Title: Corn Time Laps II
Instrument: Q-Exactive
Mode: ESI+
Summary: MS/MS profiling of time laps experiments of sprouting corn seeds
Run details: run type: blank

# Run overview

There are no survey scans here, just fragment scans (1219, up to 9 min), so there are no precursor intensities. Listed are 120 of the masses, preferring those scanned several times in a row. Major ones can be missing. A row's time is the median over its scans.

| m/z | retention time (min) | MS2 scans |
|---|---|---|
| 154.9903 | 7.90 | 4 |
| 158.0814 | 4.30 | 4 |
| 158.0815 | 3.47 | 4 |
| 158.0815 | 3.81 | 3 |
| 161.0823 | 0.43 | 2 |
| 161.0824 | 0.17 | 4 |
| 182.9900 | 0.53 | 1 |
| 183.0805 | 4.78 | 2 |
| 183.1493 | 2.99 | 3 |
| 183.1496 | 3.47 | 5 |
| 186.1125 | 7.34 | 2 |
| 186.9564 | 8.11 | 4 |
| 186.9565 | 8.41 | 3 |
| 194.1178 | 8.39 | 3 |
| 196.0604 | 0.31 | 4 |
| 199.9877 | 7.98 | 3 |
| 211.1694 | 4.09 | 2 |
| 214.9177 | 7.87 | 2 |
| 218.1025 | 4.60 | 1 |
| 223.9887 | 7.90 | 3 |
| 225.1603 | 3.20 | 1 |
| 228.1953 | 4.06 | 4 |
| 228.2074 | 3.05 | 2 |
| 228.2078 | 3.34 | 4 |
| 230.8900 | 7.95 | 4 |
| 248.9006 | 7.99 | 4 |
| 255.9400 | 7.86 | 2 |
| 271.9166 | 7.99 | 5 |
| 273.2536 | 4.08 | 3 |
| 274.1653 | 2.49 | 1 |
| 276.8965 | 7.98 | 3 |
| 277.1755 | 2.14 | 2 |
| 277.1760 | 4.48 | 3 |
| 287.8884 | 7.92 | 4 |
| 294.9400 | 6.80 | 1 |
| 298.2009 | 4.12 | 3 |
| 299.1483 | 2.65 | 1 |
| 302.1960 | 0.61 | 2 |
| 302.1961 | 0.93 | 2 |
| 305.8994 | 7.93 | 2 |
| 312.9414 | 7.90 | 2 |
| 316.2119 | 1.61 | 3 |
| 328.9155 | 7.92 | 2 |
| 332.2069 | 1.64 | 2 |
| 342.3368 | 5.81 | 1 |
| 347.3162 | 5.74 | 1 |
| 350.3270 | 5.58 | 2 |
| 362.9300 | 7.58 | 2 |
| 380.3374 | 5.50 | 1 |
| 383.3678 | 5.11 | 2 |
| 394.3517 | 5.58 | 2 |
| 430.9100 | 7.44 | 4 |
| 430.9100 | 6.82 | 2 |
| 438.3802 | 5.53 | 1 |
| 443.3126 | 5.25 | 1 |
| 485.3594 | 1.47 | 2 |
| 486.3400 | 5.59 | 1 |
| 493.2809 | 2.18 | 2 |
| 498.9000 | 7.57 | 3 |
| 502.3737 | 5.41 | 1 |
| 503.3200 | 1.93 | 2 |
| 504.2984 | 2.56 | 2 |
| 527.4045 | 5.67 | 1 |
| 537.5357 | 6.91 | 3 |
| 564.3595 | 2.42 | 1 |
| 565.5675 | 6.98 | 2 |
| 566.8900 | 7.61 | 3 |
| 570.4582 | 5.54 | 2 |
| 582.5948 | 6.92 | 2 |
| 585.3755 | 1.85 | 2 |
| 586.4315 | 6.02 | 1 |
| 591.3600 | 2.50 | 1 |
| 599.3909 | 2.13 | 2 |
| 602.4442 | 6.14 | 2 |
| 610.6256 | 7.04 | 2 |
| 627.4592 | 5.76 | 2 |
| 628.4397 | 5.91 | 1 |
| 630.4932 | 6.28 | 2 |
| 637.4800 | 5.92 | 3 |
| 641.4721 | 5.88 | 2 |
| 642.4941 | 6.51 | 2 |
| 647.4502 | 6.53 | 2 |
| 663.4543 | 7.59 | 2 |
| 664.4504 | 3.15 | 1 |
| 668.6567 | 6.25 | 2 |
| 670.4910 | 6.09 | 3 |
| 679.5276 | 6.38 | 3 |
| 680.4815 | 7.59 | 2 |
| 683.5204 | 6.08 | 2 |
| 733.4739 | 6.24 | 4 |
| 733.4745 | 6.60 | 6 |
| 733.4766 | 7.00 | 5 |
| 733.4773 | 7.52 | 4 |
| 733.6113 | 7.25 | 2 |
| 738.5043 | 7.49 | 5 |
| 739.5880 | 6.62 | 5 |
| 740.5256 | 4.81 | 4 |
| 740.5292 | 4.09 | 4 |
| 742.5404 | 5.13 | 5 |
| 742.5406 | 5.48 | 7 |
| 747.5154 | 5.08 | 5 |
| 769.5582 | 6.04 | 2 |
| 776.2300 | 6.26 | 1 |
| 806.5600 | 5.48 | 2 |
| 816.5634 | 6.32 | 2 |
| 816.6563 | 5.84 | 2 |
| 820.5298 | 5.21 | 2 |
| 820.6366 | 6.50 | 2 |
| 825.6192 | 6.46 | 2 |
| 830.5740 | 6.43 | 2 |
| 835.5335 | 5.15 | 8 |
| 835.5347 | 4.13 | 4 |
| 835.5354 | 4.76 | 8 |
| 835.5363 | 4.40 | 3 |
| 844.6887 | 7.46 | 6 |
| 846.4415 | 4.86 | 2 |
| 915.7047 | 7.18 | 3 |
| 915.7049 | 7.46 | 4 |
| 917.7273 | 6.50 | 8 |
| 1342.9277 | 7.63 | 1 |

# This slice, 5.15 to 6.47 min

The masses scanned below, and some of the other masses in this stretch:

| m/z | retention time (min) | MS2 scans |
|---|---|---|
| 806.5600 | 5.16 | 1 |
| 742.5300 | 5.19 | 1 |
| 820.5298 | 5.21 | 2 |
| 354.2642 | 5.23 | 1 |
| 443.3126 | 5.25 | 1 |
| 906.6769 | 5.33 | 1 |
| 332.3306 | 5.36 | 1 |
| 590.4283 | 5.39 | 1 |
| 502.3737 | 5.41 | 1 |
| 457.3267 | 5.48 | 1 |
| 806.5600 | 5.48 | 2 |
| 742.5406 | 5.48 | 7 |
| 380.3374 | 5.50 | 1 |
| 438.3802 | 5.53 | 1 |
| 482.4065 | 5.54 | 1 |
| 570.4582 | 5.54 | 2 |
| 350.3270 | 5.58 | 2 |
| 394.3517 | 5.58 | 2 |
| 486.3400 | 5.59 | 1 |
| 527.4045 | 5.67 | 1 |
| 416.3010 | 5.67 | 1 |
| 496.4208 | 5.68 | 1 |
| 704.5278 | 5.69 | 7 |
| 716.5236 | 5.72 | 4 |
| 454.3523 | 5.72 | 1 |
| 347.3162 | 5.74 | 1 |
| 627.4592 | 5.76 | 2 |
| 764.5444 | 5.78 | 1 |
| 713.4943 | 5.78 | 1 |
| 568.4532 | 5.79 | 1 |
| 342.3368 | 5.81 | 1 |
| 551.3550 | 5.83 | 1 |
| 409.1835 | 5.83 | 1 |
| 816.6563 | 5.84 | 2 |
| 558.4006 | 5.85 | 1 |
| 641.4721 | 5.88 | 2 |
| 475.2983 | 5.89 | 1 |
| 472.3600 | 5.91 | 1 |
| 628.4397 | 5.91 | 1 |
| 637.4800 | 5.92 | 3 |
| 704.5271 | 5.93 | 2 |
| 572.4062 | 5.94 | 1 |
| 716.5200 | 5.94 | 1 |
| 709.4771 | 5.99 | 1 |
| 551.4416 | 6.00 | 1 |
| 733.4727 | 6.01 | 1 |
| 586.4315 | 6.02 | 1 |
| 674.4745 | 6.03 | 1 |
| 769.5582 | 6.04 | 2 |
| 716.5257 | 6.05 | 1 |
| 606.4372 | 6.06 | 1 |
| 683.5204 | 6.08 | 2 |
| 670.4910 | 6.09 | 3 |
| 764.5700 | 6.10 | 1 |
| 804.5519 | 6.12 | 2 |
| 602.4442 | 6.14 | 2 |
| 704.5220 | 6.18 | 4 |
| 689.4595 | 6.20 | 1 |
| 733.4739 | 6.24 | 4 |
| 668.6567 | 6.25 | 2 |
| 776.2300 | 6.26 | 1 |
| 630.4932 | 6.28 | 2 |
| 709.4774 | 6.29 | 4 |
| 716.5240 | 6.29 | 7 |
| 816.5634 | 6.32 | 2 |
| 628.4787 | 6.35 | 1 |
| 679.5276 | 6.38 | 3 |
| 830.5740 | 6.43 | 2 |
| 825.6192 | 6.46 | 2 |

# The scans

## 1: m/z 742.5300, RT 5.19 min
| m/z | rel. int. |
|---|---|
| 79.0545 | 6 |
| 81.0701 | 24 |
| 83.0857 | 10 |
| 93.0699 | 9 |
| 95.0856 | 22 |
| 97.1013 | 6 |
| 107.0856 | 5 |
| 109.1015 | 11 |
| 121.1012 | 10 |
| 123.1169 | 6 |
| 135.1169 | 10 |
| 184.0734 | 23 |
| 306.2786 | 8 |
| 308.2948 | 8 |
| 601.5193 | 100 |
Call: Small ions: 135.1169 C10H15+, 123.1169 C9H15+, 121.1012 C9H13+, 109.1015 C8H13+, 107.0856 C8H11+, 97.1013 C7H13+, 95.0856 C7H11+, 93.0699 C7H9+, 83.0857 C6H11+, 81.0701 C6H9+, 79.0545 C6H7+.

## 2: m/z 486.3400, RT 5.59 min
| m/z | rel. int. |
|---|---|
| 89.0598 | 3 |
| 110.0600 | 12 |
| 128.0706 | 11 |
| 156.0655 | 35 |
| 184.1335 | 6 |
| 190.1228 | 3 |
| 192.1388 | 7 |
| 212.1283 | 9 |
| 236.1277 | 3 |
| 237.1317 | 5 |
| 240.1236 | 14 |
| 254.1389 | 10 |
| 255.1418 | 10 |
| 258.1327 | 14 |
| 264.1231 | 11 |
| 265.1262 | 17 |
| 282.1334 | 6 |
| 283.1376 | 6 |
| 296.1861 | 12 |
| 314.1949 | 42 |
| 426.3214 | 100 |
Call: Ion C26H48NO7+, likely [M+H]+ of C26H47NO7; structure open. Likely class: Carboxylic acids and derivatives.
Peak assignments:
- 110.0600 C6H8NO+
- 128.0706 C6H10NO2+
- 156.0655 C7H10NO3+
- 184.1335 C10H18NO2+
- 192.1388 C12H18NO+
- 212.1283 C11H18NO3+
- 240.1236 C12H18NO4+
- 254.1389 C13H20NO4+
- 258.1327 C12H20NO5+
- 264.1231 C14H18NO4+
- 296.1861 C16H26NO4+
- 314.1949 C16H28NO5+
- 426.3214 C24H44NO5+ loss of C2H4O2

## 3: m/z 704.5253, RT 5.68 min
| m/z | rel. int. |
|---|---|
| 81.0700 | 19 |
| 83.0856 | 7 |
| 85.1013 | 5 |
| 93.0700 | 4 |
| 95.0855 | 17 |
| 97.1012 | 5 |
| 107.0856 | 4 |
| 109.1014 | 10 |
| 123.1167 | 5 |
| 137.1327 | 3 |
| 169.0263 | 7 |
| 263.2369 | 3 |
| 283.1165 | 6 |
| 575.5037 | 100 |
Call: Composition C38H75NO8P+; not identified further. Likely class: Glycerophospholipids.
Peak assignments:
- 81.0700 C6H9+
- 83.0856 C6H11+
- 85.1013 C6H13+
- 95.0855 C7H11+
- 97.1012 C7H13+
- 109.1014 C8H13+
- 123.1167 C9H15+
- 169.0263 C4H10O5P+
- 575.5037 C37H67O4+

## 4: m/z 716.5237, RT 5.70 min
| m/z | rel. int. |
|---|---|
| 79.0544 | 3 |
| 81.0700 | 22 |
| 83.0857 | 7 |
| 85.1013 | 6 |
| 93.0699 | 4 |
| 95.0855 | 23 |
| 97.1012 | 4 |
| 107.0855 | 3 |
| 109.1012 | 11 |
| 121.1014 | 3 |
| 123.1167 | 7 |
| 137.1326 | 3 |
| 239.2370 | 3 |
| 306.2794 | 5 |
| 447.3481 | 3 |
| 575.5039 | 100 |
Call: PE 34:2, C39H74NO8P, [M+H]+; phosphatidylethanolamine by its class-specific fragments.
Peak assignments:
- 81.0700 C6H9+
- 83.0857 C6H11+
- 85.1013 C6H13+
- 93.0699 C7H9+
- 95.0855 C7H11+
- 97.1012 C7H13+
- 109.1012 C8H13+
- 123.1167 C9H15+
- 306.2794 C20H36NO+
- 575.5039 C37H67O4+

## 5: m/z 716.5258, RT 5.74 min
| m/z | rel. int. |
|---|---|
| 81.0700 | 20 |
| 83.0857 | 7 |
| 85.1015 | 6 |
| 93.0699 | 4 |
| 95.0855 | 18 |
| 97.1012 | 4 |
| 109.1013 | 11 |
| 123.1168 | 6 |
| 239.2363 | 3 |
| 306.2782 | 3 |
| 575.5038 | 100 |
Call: Level 3: PE 34:2 | C39H74NO8P | [M+H]+. Only the total of carbons and double bonds is known.
Peak assignments:
- 81.0700 C6H9+
- 83.0857 C6H11+
- 85.1015 C6H13+
- 95.0855 C7H11+
- 97.1012 C7H13+
- 109.1013 C8H13+
- 123.1168 C9H15+
- 575.5038 C37H67O4+

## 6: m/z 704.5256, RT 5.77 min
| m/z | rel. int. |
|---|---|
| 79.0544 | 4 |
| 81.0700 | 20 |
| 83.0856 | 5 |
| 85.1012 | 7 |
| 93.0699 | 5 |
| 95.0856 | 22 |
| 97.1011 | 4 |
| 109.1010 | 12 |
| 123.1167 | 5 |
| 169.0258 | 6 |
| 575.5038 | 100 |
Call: Composition C38H75NO8P+; not identified further. Likely class: Glycerophospholipids.
Peak assignments:
- 81.0700 C6H9+
- 83.0856 C6H11+
- 85.1012 C6H13+
- 93.0699 C7H9+
- 95.0856 C7H11+
- 109.1010 C8H13+
- 123.1167 C9H15+
- 169.0258 C4H10O5P+
- 575.5038 C37H67O4+

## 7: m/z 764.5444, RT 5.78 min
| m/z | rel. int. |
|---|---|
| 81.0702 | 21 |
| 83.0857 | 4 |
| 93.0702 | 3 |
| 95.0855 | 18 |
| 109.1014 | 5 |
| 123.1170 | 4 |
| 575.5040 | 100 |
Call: Level 3: PG 34:2 | C40H75O10P | [M+NH4]+.
Peak assignments:
- 81.0702 C6H9+
- 95.0855 C7H11+
- 109.1014 C8H13+
- 575.5040 C37H67O4+

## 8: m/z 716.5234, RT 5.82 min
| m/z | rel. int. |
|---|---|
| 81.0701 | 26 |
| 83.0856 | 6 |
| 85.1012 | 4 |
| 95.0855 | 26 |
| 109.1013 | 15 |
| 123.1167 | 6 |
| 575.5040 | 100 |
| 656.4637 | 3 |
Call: [M+H]+ of PE 34:2, C39H74NO8P (rule-based lipid annotation).
Peak assignments:
- 81.0701 C6H9+
- 83.0856 C6H11+
- 95.0855 C7H11+
- 109.1013 C8H13+
- 123.1167 C9H15+
- 575.5040 C37H67O4+

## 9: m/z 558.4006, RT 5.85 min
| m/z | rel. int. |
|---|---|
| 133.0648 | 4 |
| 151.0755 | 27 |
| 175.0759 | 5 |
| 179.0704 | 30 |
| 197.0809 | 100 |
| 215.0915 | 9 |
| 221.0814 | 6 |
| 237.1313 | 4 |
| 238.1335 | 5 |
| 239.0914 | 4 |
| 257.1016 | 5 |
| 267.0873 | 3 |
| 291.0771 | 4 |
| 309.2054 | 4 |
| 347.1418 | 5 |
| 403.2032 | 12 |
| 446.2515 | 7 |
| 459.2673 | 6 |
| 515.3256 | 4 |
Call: Ion formula probably C30H56NO8+.
Peak assignments:
- 133.0648 C9H9O+
- 151.0755 C9H11O2+
- 175.0759 C11H11O2+
- 179.0704 C10H11O3+
- 197.0809 C10H13O4+
- 215.0915 C10H15O5+
- 221.0814 C12H13O4+
- 257.1016 C12H17O6+

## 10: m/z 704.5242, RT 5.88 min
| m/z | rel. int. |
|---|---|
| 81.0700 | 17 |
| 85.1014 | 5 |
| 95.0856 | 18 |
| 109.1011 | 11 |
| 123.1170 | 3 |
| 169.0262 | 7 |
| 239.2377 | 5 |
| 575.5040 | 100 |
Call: Composition C38H75NO8P+; not identified further.
Peak assignments:
- 81.0700 C6H9+
- 85.1014 C6H13+
- 95.0856 C7H11+
- 109.1011 C8H13+
- 169.0262 C4H10O5P+
- 239.2377 C16H31O+
- 575.5040 C37H67O4+

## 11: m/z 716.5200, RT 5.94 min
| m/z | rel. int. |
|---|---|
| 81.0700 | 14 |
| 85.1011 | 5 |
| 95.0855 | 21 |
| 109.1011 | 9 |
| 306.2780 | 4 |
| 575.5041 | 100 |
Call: Level 3: PE 34:2 | C39H74NO8P | [M+H]+. Sum composition; the individual chains are not resolved.
Peak assignments:
- 81.0700 C6H9+
- 85.1011 C6H13+
- 95.0855 C7H11+
- 109.1011 C8H13+
- 575.5041 C37H67O4+

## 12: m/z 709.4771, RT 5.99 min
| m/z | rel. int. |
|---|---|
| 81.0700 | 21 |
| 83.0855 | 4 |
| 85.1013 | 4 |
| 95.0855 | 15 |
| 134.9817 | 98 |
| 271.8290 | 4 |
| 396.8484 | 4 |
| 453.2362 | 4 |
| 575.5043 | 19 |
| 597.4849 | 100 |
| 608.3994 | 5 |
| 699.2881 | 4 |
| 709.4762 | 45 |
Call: Ion C38H71NaO8P+, likely [M+Na]+ of C38H71O8P; structure open.
Peak assignments:
- 81.0700 C6H9+
- 83.0855 C6H11+
- 95.0855 C7H11+
- 134.9817 CH5NaO4P+
- 453.2362 C22H39NaO6P+
- 575.5043 C37H67O4+
- 709.4762 precursor

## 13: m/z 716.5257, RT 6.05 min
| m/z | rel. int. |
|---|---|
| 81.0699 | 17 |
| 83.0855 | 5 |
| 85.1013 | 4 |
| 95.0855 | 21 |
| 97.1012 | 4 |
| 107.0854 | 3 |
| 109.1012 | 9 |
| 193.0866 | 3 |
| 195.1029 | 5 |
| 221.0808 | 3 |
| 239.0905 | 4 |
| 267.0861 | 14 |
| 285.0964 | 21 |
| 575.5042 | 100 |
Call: Fragments are those of a phosphatidylethanolamine. Mass fits PE 34:2, C39H74NO8P, as [M+H]+.
Peak assignments:
- 81.0699 C6H9+
- 83.0855 C6H11+
- 85.1013 C6H13+
- 95.0855 C7H11+
- 97.1012 C7H13+
- 109.1012 C8H13+
- 575.5042 C37H67O4+

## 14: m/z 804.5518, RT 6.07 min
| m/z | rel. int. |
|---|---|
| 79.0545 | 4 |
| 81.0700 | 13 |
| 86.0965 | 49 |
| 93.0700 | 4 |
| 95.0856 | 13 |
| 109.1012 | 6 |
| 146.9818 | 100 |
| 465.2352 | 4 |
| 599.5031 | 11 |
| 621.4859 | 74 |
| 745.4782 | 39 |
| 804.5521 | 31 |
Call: Composition C44H80NNaO8P+; not identified further. Likely class: Glycerophospholipids.
Peak assignments:
- 81.0700 C6H9+
- 86.0965 C5H12N+
- 93.0700 C7H9+
- 95.0856 C7H11+
- 109.1012 C8H13+
- 146.9818 C2H5NaO4P+
- 745.4782 C41H71NaO8P+ loss of C3H9N
- 804.5521 precursor

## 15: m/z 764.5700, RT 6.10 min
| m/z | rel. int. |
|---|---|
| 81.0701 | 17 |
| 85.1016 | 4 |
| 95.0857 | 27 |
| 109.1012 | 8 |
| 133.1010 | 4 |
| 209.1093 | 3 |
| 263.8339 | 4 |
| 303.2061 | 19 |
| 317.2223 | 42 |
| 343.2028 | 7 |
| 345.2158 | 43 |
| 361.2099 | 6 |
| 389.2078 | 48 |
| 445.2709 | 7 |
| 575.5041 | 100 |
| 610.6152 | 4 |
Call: Small ions: 109.1012 C8H13+, 95.0857 C7H11+, 81.0701 C6H9+.

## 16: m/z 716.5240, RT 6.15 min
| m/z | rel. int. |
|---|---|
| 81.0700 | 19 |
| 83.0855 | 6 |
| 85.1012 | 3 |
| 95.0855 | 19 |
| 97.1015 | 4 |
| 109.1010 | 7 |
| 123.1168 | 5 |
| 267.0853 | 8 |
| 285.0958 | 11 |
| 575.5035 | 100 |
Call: Level 3: PE 34:2 | C39H74NO8P | [M+H]+. Only the total of carbons and double bonds is known.
Peak assignments:
- 81.0700 C6H9+
- 83.0855 C6H11+
- 95.0855 C7H11+
- 97.1015 C7H13+
- 109.1010 C8H13+
- 123.1168 C9H15+
- 575.5035 C37H67O4+

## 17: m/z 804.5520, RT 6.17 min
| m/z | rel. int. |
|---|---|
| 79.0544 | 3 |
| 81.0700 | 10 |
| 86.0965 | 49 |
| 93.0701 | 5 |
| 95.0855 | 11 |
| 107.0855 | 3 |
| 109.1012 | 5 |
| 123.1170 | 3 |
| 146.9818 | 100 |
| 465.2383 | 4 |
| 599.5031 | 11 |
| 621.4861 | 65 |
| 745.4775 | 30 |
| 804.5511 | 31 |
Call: Composition C44H80NNaO8P+; not identified further.
Peak assignments:
- 81.0700 C6H9+
- 86.0965 C5H12N+
- 93.0701 C7H9+
- 95.0855 C7H11+
- 109.1012 C8H13+
- 146.9818 C2H5NaO4P+
- 745.4775 C41H71NaO8P+ loss of C3H9N
- 804.5511 precursor

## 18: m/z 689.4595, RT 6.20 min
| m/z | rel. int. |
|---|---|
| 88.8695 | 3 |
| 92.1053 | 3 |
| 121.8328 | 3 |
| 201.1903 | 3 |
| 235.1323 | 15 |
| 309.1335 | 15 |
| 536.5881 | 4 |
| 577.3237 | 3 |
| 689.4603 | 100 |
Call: Tentative formulas, best first: C33H70O12P+, score 0.16.

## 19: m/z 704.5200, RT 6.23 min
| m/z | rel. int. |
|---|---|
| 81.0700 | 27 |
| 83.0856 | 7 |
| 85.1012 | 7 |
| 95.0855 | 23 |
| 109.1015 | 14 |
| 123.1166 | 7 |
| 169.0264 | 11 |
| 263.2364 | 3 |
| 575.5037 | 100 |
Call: Composition C38H75NO8P+; not identified further.
Peak assignments:
- 81.0700 C6H9+
- 83.0856 C6H11+
- 85.1012 C6H13+
- 95.0855 C7H11+
- 109.1015 C8H13+
- 123.1166 C9H15+
- 169.0264 C4H10O5P+
- 575.5037 C37H67O4+

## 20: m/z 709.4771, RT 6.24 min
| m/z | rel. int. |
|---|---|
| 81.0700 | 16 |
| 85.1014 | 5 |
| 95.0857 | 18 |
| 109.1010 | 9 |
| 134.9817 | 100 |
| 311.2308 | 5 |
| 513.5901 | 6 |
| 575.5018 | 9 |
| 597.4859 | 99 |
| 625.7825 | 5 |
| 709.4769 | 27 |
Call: Ion C38H71NaO8P+, likely [M+Na]+ of C38H71O8P; structure open.
Peak assignments:
- 81.0700 C6H9+
- 85.1014 C6H13+
- 95.0857 C7H11+
- 109.1010 C8H13+
- 134.9817 CH5NaO4P+
- 709.4769 precursor

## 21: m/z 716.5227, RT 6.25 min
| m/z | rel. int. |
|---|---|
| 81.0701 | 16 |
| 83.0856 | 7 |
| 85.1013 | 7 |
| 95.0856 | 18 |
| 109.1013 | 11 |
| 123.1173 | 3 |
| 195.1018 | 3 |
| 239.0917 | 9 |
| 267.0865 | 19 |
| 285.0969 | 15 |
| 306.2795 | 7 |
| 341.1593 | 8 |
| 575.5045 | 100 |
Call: [M+H]+ of PE 34:2, C39H74NO8P (rule-based lipid annotation).
Peak assignments:
- 81.0701 C6H9+
- 83.0856 C6H11+
- 85.1013 C6H13+
- 95.0856 C7H11+
- 109.1013 C8H13+
- 239.0917 C12H15O5+
- 306.2795 C20H36NO+
- 575.5045 C37H67O4+

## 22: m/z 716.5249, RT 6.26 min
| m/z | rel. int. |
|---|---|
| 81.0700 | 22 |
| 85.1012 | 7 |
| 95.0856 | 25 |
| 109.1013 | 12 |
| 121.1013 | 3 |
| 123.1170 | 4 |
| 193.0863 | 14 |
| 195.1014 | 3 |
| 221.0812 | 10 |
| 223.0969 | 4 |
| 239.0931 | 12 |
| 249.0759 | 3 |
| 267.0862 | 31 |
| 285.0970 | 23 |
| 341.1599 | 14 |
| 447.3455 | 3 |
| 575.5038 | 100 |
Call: PE 34:2, C39H74NO8P, [M+H]+; phosphatidylethanolamine by its class-specific fragments.
Peak assignments:
- 81.0700 C6H9+
- 85.1012 C6H13+
- 95.0856 C7H11+
- 109.1013 C8H13+
- 123.1170 C9H15+
- 193.0863 C11H13O3+
- 221.0812 C12H13O4+
- 239.0931 C15H13NO2+•
- 575.5038 C37H67O4+

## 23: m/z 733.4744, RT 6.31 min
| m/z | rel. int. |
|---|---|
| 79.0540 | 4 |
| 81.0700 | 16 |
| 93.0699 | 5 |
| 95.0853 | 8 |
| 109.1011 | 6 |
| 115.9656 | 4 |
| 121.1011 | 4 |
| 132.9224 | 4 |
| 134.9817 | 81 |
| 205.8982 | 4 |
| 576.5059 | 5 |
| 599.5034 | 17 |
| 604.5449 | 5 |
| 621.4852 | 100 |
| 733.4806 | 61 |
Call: Tentatively CCCCCC=CCC=CCCCCCCCC(=O)OCC(COP(=O)(O)OC)OC(=O)CCCCCCCC=CCC=CCCCCC or a related isomer (C40H71O8P, [M+Na]+).
Peak assignments:
- 81.0700 C6H9+
- 93.0699 C7H9+
- 95.0853 C7H11+
- 109.1011 C8H13+
- 121.1011 C9H13+
- 134.9817 CH5NaO4P+
- 733.4806 precursor

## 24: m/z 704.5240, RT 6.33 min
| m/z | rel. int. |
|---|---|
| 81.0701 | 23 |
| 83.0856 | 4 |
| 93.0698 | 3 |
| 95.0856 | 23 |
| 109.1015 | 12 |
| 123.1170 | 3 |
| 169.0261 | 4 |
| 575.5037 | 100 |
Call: Composition C38H75NO8P+; not identified further.
Peak assignments:
- 81.0701 C6H9+
- 95.0856 C7H11+
- 109.1015 C8H13+
- 575.5037 C37H67O4+

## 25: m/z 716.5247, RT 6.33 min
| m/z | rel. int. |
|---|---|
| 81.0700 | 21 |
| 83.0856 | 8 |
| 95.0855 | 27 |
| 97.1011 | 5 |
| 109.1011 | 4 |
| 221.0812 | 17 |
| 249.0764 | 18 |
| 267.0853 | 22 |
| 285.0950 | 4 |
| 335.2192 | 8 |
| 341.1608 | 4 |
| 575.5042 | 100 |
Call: [M+H]+ of PE 34:2, C39H74NO8P (rule-based lipid annotation).
Peak assignments:
- 81.0700 C6H9+
- 83.0856 C6H11+
- 95.0855 C7H11+
- 97.1011 C7H13+
- 109.1011 C8H13+
- 221.0812 C12H13O4+
- 249.0764 C13H13O5+
- 575.5042 C37H67O4+

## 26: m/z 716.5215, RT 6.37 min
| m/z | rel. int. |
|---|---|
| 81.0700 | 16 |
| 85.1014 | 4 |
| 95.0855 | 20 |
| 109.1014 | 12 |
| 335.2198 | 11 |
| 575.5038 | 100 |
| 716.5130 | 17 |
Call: Level 3: PE 34:2 | C39H74NO8P | [M+H]+. Only the total of carbons and double bonds is known.
Peak assignments:
- 81.0700 C6H9+
- 95.0855 C7H11+
- 109.1014 C8H13+
- 575.5038 C37H67O4+

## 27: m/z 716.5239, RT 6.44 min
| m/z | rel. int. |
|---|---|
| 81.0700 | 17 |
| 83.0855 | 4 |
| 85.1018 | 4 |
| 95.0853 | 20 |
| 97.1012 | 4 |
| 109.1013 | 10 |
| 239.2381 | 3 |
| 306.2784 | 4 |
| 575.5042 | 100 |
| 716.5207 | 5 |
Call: Level 3: PE 34:2 | C39H74NO8P | [M+H]+.
Peak assignments:
- 81.0700 C6H9+
- 83.0855 C6H11+
- 85.1018 C6H13+
- 95.0853 C7H11+
- 109.1013 C8H13+
- 575.5042 C37H67O4+
- 716.5207 precursor

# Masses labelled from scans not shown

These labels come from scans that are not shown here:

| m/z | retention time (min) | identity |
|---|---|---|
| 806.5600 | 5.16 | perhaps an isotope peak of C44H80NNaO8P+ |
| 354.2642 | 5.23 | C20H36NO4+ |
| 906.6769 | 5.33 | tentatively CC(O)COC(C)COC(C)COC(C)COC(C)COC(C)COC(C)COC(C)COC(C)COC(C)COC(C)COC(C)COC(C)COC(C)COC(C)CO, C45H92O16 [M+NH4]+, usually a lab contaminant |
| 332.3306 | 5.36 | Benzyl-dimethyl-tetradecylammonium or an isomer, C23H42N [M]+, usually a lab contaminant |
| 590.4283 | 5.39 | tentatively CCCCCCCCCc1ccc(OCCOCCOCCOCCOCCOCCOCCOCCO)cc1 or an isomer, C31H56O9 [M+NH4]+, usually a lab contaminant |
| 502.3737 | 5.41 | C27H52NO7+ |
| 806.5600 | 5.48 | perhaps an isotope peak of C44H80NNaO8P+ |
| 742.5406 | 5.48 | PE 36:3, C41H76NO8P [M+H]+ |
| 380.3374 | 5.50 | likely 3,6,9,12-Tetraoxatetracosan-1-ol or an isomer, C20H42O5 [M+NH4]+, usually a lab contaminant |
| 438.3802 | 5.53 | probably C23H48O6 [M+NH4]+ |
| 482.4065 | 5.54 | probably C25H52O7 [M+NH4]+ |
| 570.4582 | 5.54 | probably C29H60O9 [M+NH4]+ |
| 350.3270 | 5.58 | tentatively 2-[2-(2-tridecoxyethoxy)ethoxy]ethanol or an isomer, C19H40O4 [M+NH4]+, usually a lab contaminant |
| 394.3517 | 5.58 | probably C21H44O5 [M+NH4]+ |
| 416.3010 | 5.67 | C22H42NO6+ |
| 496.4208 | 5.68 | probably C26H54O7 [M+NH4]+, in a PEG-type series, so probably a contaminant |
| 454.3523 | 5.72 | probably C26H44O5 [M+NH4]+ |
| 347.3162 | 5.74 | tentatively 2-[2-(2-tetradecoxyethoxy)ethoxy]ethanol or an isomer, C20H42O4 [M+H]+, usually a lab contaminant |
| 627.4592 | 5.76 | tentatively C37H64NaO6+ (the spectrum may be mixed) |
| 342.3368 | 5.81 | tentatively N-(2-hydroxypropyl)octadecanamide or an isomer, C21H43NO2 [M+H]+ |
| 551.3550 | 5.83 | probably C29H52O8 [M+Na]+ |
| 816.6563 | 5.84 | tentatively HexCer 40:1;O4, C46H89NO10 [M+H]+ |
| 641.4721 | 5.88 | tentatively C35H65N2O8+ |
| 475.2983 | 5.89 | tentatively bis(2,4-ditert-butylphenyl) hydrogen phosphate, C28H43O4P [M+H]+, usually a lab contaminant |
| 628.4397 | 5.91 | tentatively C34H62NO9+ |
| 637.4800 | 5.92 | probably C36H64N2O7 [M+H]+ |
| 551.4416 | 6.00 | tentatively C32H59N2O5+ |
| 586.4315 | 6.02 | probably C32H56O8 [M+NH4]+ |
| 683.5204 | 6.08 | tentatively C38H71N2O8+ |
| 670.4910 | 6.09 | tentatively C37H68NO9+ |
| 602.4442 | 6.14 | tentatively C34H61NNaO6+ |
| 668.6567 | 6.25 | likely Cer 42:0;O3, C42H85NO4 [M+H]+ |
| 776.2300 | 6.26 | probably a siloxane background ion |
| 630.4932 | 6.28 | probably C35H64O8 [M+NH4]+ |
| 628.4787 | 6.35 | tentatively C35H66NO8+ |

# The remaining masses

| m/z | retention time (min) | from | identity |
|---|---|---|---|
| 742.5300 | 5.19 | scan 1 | unknown |
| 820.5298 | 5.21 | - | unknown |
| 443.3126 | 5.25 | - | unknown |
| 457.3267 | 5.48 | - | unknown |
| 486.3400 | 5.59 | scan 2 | probably C26H47NO7 [M+H]+ |
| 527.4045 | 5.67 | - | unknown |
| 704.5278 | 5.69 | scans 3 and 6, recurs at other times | C38H75NO8P+ (perhaps background, or a peak's tail) |
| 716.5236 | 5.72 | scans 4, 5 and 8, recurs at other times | PE 34:2, C39H74NO8P [M+H]+ (perhaps background, or a peak's tail) |
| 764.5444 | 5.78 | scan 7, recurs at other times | PG 34:2 or its isomer BMP, C40H75O10P [M+NH4]+ (perhaps background, or a peak's tail) |
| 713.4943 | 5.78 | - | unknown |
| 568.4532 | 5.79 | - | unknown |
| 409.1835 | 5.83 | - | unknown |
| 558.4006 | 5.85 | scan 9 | tentatively C30H56NO8+ |
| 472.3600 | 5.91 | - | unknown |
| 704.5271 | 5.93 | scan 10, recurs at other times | C38H75NO8P+ (perhaps background, or a peak's tail) |
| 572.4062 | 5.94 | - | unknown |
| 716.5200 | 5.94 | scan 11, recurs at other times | PE 34:2, C39H74NO8P [M+H]+ (perhaps background, or a peak's tail) |
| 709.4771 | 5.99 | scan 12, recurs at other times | probably C38H71O8P [M+Na]+ (perhaps background, or a peak's tail) |
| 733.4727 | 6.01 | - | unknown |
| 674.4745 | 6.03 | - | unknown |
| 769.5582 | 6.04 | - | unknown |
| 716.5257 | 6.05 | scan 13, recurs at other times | PE 34:2, C39H74NO8P [M+H]+ (perhaps background, or a peak's tail) |
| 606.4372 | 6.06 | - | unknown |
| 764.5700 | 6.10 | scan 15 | unknown |
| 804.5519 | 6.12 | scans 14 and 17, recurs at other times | C44H80NNaO8P+ (perhaps background, or a peak's tail) |
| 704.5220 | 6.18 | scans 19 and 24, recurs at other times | C38H75NO8P+ (perhaps background, or a peak's tail) |
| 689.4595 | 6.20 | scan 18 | unknown |
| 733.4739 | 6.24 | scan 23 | tentatively CCCCCC=CCC=CCCCCCCCC(=O)OCC(COP(=O)(O)OC)OC(=O)CCCCCCCC=CCC=CCCCCC or an isomer, C40H71O8P [M+Na]+ |
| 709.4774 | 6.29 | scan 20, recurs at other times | probably C38H71O8P [M+Na]+ (perhaps background, or a peak's tail) |
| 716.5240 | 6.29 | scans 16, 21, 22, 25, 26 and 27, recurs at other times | PE 34:2, C39H74NO8P [M+H]+ (perhaps background, or a peak's tail) |
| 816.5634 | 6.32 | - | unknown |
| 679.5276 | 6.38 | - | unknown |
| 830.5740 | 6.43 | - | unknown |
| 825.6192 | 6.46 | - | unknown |